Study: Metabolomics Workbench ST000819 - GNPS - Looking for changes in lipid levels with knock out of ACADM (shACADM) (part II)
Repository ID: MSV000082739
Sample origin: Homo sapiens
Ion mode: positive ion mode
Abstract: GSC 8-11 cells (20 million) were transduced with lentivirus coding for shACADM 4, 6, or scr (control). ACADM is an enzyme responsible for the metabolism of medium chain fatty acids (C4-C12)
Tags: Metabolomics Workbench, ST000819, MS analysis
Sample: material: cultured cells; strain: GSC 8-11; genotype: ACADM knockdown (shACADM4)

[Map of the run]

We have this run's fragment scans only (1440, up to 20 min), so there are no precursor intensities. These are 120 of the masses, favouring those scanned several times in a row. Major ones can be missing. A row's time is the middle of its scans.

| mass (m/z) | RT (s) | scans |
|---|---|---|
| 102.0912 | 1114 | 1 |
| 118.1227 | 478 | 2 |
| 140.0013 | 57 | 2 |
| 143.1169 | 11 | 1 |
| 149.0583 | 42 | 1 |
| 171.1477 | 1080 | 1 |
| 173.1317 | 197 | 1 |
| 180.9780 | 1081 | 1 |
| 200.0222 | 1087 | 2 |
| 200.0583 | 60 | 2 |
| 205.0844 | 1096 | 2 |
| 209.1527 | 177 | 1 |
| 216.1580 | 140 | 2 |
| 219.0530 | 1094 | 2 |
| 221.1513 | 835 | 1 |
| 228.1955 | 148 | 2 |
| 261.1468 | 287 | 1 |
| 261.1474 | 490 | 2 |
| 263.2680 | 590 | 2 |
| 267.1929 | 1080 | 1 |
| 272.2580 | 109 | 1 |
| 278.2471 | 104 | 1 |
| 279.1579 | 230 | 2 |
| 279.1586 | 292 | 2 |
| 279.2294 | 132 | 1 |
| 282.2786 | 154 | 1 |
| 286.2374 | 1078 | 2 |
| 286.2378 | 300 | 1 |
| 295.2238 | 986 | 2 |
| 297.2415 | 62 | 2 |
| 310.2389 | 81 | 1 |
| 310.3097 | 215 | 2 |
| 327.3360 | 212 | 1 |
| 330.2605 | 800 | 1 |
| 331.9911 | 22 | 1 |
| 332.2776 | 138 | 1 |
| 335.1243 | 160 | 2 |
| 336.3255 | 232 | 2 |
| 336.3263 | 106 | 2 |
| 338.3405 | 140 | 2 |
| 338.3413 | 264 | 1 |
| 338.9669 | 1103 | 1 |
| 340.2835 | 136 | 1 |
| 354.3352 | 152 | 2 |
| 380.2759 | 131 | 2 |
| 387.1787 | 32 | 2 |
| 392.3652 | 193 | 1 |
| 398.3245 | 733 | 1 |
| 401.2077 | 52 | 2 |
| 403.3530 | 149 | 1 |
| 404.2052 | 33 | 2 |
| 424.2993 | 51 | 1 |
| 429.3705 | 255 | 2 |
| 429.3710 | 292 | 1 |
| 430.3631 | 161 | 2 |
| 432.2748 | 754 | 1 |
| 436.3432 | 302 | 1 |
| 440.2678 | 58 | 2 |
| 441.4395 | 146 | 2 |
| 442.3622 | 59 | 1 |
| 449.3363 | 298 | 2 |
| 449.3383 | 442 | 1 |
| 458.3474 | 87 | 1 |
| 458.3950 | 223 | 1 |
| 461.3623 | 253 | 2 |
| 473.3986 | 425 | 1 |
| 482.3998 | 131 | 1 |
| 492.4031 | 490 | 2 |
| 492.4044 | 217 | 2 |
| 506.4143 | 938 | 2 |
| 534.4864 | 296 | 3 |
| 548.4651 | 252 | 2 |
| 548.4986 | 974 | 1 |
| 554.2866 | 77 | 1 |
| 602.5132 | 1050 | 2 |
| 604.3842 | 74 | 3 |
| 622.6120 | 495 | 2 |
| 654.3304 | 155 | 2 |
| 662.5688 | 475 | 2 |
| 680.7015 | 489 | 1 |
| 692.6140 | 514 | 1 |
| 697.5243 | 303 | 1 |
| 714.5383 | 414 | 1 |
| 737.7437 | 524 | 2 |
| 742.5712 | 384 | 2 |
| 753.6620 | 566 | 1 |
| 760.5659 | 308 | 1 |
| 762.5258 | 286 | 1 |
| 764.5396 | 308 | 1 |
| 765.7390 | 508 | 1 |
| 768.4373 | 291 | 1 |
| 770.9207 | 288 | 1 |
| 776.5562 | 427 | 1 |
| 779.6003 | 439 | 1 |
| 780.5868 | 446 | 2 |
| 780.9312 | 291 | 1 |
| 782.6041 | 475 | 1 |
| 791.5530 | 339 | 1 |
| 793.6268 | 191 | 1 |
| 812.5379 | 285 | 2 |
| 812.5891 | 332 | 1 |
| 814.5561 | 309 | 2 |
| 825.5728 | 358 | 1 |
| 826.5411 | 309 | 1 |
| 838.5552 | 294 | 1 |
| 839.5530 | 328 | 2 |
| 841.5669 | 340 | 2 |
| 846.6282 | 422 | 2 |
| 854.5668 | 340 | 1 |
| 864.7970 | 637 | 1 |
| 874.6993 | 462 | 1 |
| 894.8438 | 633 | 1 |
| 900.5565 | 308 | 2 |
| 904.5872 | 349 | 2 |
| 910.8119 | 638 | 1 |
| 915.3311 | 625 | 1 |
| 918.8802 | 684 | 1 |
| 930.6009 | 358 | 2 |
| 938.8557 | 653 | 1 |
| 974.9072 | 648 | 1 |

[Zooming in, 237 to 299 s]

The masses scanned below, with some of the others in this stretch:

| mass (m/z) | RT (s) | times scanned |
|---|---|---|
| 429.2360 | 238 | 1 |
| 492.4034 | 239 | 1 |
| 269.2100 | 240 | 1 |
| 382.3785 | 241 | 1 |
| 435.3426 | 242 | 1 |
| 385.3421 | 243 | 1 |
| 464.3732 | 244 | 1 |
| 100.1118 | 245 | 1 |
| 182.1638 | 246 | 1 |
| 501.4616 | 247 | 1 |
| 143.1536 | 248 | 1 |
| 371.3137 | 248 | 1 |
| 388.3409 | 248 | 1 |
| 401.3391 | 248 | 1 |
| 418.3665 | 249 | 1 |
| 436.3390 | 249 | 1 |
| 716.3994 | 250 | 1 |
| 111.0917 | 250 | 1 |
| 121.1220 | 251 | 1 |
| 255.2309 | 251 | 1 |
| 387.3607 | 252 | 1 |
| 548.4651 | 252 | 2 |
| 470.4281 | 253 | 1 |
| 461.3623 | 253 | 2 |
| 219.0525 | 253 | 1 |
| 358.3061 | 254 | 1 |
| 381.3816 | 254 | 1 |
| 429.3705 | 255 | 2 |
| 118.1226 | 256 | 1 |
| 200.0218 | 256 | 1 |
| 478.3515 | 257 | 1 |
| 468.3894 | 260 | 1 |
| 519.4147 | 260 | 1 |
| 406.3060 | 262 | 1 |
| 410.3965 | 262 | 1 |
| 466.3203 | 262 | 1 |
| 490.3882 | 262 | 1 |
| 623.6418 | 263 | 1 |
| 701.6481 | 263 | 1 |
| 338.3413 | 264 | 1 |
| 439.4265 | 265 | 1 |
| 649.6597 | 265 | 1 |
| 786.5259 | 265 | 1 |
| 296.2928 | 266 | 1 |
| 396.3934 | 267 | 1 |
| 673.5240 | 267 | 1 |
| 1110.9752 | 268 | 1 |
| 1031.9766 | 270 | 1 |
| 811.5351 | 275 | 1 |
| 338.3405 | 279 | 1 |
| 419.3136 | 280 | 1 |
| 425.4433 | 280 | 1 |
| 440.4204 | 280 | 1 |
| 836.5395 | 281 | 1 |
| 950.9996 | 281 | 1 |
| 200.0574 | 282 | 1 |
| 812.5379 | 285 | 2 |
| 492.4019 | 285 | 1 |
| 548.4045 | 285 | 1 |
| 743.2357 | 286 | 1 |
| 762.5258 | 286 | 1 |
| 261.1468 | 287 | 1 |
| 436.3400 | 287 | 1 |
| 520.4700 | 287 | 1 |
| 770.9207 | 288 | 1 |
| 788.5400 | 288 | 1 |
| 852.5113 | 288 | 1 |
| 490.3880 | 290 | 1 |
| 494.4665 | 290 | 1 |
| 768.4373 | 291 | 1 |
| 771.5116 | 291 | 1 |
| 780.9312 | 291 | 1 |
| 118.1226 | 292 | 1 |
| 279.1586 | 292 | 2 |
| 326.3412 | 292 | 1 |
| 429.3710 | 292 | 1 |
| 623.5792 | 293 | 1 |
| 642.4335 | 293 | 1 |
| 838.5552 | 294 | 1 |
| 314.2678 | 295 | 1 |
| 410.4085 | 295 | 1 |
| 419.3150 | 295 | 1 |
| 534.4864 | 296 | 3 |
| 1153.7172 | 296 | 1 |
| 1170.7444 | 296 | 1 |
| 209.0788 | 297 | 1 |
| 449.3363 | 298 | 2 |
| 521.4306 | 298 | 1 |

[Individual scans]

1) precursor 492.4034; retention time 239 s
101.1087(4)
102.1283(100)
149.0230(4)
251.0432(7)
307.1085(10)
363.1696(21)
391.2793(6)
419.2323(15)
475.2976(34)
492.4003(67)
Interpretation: Ion formula probably C30H54NO4+. This spectrum alone may not be enough to confirm it. (p = 0.75).
Fragment ions:
- 149.0230: C8H5O3+
- 492.4003: precursor

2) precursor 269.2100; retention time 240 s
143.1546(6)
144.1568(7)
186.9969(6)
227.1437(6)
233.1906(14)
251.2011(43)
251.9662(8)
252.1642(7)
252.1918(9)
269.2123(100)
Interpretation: Ion formula C16H29O3+; adduct and structure open. (p = 0.97).
Fragment ions:
- 233.1906: C16H25O+ (2 H2O lost)
- 251.2011: C16H27O2+ (H2O lost)
- 269.2123: precursor

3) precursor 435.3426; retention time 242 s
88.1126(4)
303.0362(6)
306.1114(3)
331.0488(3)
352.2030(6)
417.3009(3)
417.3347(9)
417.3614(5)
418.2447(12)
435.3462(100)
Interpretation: Losses from the precursor: H2O to 417.3347. Fragments with one fitting formula: 88.1126 C5H14N+.

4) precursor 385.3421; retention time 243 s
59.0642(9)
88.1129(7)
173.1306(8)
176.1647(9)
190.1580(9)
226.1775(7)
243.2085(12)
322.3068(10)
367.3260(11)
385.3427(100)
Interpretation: Ion formula probably C22H45N2O3+. This spectrum alone may not be enough to confirm it.

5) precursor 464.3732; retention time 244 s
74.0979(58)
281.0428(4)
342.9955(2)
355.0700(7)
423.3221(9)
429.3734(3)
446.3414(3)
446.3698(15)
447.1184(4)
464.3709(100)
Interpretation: Ion formula probably C28H50NO4+. A better scan would help confirm this.

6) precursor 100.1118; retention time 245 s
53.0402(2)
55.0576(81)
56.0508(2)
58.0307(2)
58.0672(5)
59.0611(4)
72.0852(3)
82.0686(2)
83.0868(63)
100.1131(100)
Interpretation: Ion formula probably C6H14N+. Another ion of the same compound would help confirm this.

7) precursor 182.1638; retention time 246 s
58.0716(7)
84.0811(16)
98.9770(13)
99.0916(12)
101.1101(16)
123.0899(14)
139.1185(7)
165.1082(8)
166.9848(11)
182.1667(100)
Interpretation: Losses from the precursor: C3H9N to 123.0899. Fragments with one fitting formula: 99.0916 C5H11N2+, 84.0811 C5H10N+.

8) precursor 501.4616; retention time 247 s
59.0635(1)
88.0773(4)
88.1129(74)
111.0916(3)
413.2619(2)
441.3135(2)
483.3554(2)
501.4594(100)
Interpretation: Fragments with one fitting formula: 88.1129 C5H14N+. Ranked ion formulas (unconfirmed): C29H61N2O4+, score 0.13.

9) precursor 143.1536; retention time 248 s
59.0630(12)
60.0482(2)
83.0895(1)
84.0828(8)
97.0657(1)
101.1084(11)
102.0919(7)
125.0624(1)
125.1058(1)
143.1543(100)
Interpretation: Ion formula probably C8H19N2+. This spectrum alone may not be enough to confirm it.

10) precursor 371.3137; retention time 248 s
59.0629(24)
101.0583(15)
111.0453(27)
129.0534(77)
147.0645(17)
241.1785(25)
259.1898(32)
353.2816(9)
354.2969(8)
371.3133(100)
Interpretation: Ion formula probably C22H43O4+. This spectrum alone may not be enough to confirm it. (p = 0.75).
Candidates for C22H42O4 [M+H]+, with the chance of each:
- Di(2-ethylhexyl) adipate, CCCCC(CC)COC(=O)CCCCC(=O)OCC(CC)CCCC 0.39
- Dioctyl adipate, CCCCCCCCOC(=O)CCCCC(=O)OCCCCCCCC 0.07
- something else 0.54
Fragment ions:
- 129.0534: C6H9O3+
- 147.0645: C6H11O4+
- 241.1785: C14H25O3+
- 259.1898: C14H27O4+
- 371.3133: precursor

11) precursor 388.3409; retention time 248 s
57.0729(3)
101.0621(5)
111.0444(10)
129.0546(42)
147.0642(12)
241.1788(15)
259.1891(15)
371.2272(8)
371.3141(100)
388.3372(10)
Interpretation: [M+NH4]+ of C22H42O4, probably Di(2-ethylhexyl) adipate, CCCCC(CC)COC(=O)CCCCC(=O)OCC(CC)CCCC. (p = 0.85). Class: Fatty Acyls.
Candidates for C22H42O4 [M+NH4]+, with the chance of each:
- Di(2-ethylhexyl) adipate, CCCCC(CC)COC(=O)CCCCC(=O)OCC(CC)CCCC 0.85
- Dioctyl adipate, CCCCCCCCOC(=O)CCCCC(=O)OCCCCCCCC 0.07
- something else 0.08
Fragment ions:
- 111.0444: C6H7O2+
- 129.0546: C6H9O3+
- 147.0642: C6H11O4+
- 259.1891: C14H27O4+
- 371.3141: C22H43O4+ (NH3 lost)
- 388.3372: precursor

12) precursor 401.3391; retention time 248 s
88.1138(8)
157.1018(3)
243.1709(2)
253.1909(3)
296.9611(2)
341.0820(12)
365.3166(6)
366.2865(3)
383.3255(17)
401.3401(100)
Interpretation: C27H45O2+; most likely C27H44O2 as [M+H]+. No structure assigned.

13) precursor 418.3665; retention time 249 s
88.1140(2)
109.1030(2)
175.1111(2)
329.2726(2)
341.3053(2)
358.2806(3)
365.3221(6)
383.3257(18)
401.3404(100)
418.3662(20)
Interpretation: Elutes with scan 12, and the two masses fit one molecule, C27H44O2, as [M+H]+ there and [M+NH4]+ here. So this ion is probably C27H48NO2+.
Fragment ions:
- 401.3404: C27H45O2+ (NH3 lost)
- 418.3662: precursor

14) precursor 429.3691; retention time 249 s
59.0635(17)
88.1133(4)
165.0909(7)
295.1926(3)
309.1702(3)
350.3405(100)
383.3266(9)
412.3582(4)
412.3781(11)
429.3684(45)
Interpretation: Ranked ion formulas (unconfirmed): C24H49N2O4+, score 0.11.

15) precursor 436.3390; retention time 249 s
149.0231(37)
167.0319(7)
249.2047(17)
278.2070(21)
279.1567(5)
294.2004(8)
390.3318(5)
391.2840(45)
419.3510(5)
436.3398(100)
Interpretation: C26H46NO4+; most likely C26H42O4 as [M+NH4]+. No structure assigned. (p = 0.88). Class: Benzene and substituted derivatives. A better scan would help confirm this.
Fragment ions:
- 149.0231: C8H5O3+
- 249.2047: C13H29O4+
- 391.2840: C24H39O4+ (C2H7N lost)
- 436.3398: precursor

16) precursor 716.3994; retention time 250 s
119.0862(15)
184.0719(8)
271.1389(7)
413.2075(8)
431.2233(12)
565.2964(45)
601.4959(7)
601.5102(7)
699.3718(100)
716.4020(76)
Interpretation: Losses from the precursor: NH3 to 699.3718. Fragments with one fitting formula: 119.0862 C9H11+. Ranked ion formulas (unconfirmed): C43H53F3N3O3+, score 0.09.

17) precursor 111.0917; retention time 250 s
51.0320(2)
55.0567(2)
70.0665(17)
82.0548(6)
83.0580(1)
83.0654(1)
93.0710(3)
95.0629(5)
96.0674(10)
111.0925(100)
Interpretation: Ion formula probably C6H11N2+. This spectrum alone may not be enough to confirm it.

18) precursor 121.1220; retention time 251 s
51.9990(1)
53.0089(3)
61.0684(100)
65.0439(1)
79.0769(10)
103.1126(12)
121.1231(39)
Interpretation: Ion formula probably C6H17O2+. Some main peaks are unassigned, so the spectrum may be mixed.

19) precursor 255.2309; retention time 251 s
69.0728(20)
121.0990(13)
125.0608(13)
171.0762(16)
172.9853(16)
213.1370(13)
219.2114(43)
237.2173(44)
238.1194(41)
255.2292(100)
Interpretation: Losses from the precursor: 2 H2O to 219.2114.

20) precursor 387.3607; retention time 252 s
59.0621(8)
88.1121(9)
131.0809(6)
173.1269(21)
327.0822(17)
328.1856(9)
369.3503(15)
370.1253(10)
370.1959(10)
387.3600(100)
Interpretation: Ion formula probably C27H47O+.

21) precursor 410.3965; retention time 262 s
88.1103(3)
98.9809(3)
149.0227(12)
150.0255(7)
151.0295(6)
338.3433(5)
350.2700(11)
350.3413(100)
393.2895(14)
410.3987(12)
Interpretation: Ranked ion formulas (unconfirmed): C26H52NO2+, score 0.42.

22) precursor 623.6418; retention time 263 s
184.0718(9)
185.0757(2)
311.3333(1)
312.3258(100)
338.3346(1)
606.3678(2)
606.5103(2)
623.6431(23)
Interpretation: Ion formula probably C40H83N2O2+. (p = 0.55).
Fragment ions:
- 312.3258: C20H42NO+
- 623.6431: precursor

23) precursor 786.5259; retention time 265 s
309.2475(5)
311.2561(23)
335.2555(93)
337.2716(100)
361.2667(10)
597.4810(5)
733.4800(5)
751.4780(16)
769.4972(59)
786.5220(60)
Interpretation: Ion formula probably C42H77NO10P+.
Fragment ions:
- 311.2561: C19H35O3+
- 335.2555: C21H35O3+
- 337.2716: C21H37O3+
- 733.4800: C42H70O8P+ (2 H2O + NH3 lost)
- 769.4972: C42H74O10P+ (NH3 lost)
- 786.5220: precursor

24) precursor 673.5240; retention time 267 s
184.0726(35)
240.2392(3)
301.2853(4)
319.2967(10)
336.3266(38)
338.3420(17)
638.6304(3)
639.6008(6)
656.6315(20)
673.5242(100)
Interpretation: Level 3: SM 32:2;O2 | C37H73N2O6P | [M+H]+.
Fragment ions:
- 184.0726: C5H15NO4P+
- 301.2853: C17H37N2O2+
- 319.2967: C17H39N2O3+
- 336.3266: C22H42NO+
- 338.3420: C22H44NO+
- 673.5242: precursor

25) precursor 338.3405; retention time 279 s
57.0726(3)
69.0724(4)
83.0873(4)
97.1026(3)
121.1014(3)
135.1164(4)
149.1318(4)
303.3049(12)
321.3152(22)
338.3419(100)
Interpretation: Ion formula C22H44NO+; adduct and structure open. (p = 1.00). Class: Fatty Acyls.
Fragment ions:
- 121.1014: C9H13+
- 135.1164: C10H15+
- 149.1318: C11H17+
- 303.3049: C22H39+ (H2O + NH3 lost)
- 321.3152: C22H41O+ (NH3 lost)
- 338.3419: precursor

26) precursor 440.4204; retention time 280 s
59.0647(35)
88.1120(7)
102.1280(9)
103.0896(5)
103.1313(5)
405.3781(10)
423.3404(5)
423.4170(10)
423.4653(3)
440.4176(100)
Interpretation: Fragments with one fitting formula: 102.1280 C6H16N+, 88.1120 C5H14N+.

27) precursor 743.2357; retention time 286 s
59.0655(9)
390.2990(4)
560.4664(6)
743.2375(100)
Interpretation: Ion formula probably C33H43O19+.

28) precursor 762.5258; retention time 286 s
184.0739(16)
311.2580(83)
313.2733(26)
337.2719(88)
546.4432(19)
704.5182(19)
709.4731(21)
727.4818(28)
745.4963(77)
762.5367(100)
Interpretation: Ion formula C40H77NO10P+; adduct and structure open. (p = 0.98). Class: Glycerophospholipids.
Fragment ions:
- 184.0739: C5H15NO4P+
- 311.2580: C19H35O3+
- 313.2733: C19H37O3+
- 337.2719: C21H37O3+
- 704.5182: C38H75NO8P+ (C2H2O2 lost)
- 745.4963: C40H74O10P+ (NH3 lost)

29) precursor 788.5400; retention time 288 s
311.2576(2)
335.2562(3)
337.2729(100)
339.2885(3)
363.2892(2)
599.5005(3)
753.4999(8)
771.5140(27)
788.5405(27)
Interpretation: C42H79NO10P+; most likely C42H75O10P as [M+NH4]+. No structure assigned. (p = 0.97). Class: Glycerophospholipids.
Fragment ions:
- 337.2729: C21H37O3+
- 771.5140: C42H76O10P+ (NH3 lost)
- 788.5405: precursor

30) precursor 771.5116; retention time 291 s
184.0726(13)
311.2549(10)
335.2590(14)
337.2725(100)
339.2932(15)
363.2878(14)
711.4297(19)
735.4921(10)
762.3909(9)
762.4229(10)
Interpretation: Elutes with scan 29, and together they fit one molecule, C42H75O10P, as [M+NH4]+ there and [M+H]+ here. That would make the ion C42H76O10P+.
Fragment ions:
- 335.2590: C21H35O3+
- 337.2725: C21H37O3+
- 363.2878: C23H39O3+
- 735.4921: C42H72O8P+ (2 H2O lost)

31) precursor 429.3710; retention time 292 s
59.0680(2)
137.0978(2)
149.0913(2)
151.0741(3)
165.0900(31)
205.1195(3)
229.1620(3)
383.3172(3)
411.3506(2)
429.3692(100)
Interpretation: Ion formula C29H49O2+; adduct and structure open. (p = 0.97).
Fragment ions:
- 151.0741: C9H11O2+
- 165.0900: C10H13O2+
- 429.3692: precursor

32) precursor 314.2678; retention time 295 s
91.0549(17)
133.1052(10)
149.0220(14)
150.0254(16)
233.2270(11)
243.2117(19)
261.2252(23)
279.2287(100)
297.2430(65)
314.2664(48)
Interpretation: C18H36NO3+; most likely C18H32O3 as [M+NH4]+. No structure assigned.

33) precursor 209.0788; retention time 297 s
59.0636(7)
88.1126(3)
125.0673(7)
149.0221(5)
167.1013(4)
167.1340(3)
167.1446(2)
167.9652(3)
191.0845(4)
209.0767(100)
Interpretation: No annotation.

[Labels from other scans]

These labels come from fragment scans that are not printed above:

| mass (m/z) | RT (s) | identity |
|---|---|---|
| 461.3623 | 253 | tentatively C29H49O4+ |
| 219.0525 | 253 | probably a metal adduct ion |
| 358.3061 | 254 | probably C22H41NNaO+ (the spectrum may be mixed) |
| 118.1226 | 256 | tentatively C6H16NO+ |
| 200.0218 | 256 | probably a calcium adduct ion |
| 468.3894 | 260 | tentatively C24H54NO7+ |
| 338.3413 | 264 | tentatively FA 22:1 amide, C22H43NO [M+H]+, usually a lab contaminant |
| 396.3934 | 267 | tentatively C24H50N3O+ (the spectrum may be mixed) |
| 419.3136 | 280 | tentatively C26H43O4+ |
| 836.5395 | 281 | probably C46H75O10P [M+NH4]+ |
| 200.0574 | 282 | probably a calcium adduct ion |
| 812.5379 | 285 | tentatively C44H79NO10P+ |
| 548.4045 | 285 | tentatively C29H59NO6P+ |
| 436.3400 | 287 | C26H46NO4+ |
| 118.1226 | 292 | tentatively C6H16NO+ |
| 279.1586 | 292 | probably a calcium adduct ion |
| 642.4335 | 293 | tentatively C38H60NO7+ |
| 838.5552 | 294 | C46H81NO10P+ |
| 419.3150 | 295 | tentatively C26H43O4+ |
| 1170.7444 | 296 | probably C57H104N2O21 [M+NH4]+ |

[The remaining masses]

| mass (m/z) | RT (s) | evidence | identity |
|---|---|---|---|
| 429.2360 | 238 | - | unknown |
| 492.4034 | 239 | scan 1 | tentatively C30H54NO4+ |
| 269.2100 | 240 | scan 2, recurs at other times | C16H29O3+ (perhaps background, or a peak's tail) |
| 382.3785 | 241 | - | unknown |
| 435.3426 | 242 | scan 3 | unknown |
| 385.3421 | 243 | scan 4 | tentatively C22H45N2O3+ |
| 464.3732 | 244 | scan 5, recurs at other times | tentatively C28H50NO4+ (perhaps background, or a peak's tail) |
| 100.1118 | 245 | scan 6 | tentatively C6H14N+ |
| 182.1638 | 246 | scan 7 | unknown |
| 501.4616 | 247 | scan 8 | unknown |
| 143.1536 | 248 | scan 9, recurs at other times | tentatively C8H19N2+ (perhaps background, or a peak's tail) |
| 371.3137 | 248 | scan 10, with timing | probably [M+H]+ of the molecule that gives 388.3409 (likely Di(2-ethylhexyl) adipate), usually a lab contaminant |
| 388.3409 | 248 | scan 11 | likely Di(2-ethylhexyl) adipate, C22H42O4 [M+NH4]+, usually a lab contaminant |
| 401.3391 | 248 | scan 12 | probably C27H44O2 [M+H]+ |
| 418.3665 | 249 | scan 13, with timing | probably [M+NH4]+ of the molecule that gives 401.3391 (C27H44O2) |
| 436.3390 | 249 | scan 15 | probably C26H42O4 [M+NH4]+ |
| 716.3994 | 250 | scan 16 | unknown |
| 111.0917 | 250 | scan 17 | tentatively C6H11N2+ |
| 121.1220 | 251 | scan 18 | tentatively C6H17O2+ (the spectrum may be mixed) |
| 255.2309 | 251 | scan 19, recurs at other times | unknown (perhaps background, or a peak's tail) |
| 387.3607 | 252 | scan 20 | tentatively C27H47O+ |
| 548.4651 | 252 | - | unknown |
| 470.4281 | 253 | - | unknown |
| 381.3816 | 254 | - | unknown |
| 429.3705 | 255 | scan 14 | unknown |
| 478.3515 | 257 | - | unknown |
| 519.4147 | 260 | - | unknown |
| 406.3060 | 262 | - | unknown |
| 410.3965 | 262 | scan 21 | unknown |
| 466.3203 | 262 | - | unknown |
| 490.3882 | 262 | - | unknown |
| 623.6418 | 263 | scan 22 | tentatively C40H83N2O2+ |
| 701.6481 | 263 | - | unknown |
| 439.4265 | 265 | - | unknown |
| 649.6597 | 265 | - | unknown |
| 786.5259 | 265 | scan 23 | tentatively C42H77NO10P+ |
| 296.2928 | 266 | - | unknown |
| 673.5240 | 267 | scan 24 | SM 32:2;O2, C37H73N2O6P [M+H]+ |
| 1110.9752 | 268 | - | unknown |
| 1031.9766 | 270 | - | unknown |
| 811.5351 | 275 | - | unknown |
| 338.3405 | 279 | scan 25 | C22H44NO+ |
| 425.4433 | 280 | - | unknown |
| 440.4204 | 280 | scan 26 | unknown |
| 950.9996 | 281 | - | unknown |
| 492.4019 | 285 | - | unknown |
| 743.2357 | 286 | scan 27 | tentatively C33H43O19+ |
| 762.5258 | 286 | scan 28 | C40H77NO10P+ |
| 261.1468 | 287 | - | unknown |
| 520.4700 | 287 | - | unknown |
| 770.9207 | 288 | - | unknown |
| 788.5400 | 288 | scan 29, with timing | probably [M+NH4]+ of the molecule that gives 771.5116 (C42H75O10P) |
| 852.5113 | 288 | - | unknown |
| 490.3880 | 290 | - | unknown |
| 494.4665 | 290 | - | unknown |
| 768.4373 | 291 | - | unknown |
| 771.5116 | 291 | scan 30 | probably C42H75O10P [M+H]+ |
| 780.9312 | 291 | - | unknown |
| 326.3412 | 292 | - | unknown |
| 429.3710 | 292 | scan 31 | C29H49O2+ |
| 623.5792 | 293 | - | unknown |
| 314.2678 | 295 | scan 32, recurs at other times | probably C18H32O3 [M+NH4]+ (perhaps background, or a peak's tail) |
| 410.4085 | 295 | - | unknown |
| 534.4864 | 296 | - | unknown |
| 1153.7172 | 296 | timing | probably [M+H]+ of the molecule that gives 1170.7444 (C57H104N2O21) |
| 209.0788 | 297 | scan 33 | unknown |
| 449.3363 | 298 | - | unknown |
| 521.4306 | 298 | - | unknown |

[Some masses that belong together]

- At 248 s, 2 masses probably come from one molecule, likely Di(2-ethylhexyl) adipate (C22H42O4), usually a lab contaminant: 388.3409 [M+NH4]+ and 371.3137 [M+H]+.
- At 248 s, 2 masses probably come from one molecule, C27H44O2: 401.3391 [M+H]+ and 418.3665 [M+NH4]+.
- At 291 s, 2 masses probably come from one molecule, C42H75O10P: 771.5116 [M+H]+ and 788.5400 [M+NH4]+.
- At 296 s, 2 masses probably come from one molecule, C57H104N2O21: 1170.7444 [M+NH4]+ and 1153.7172 [M+H]+.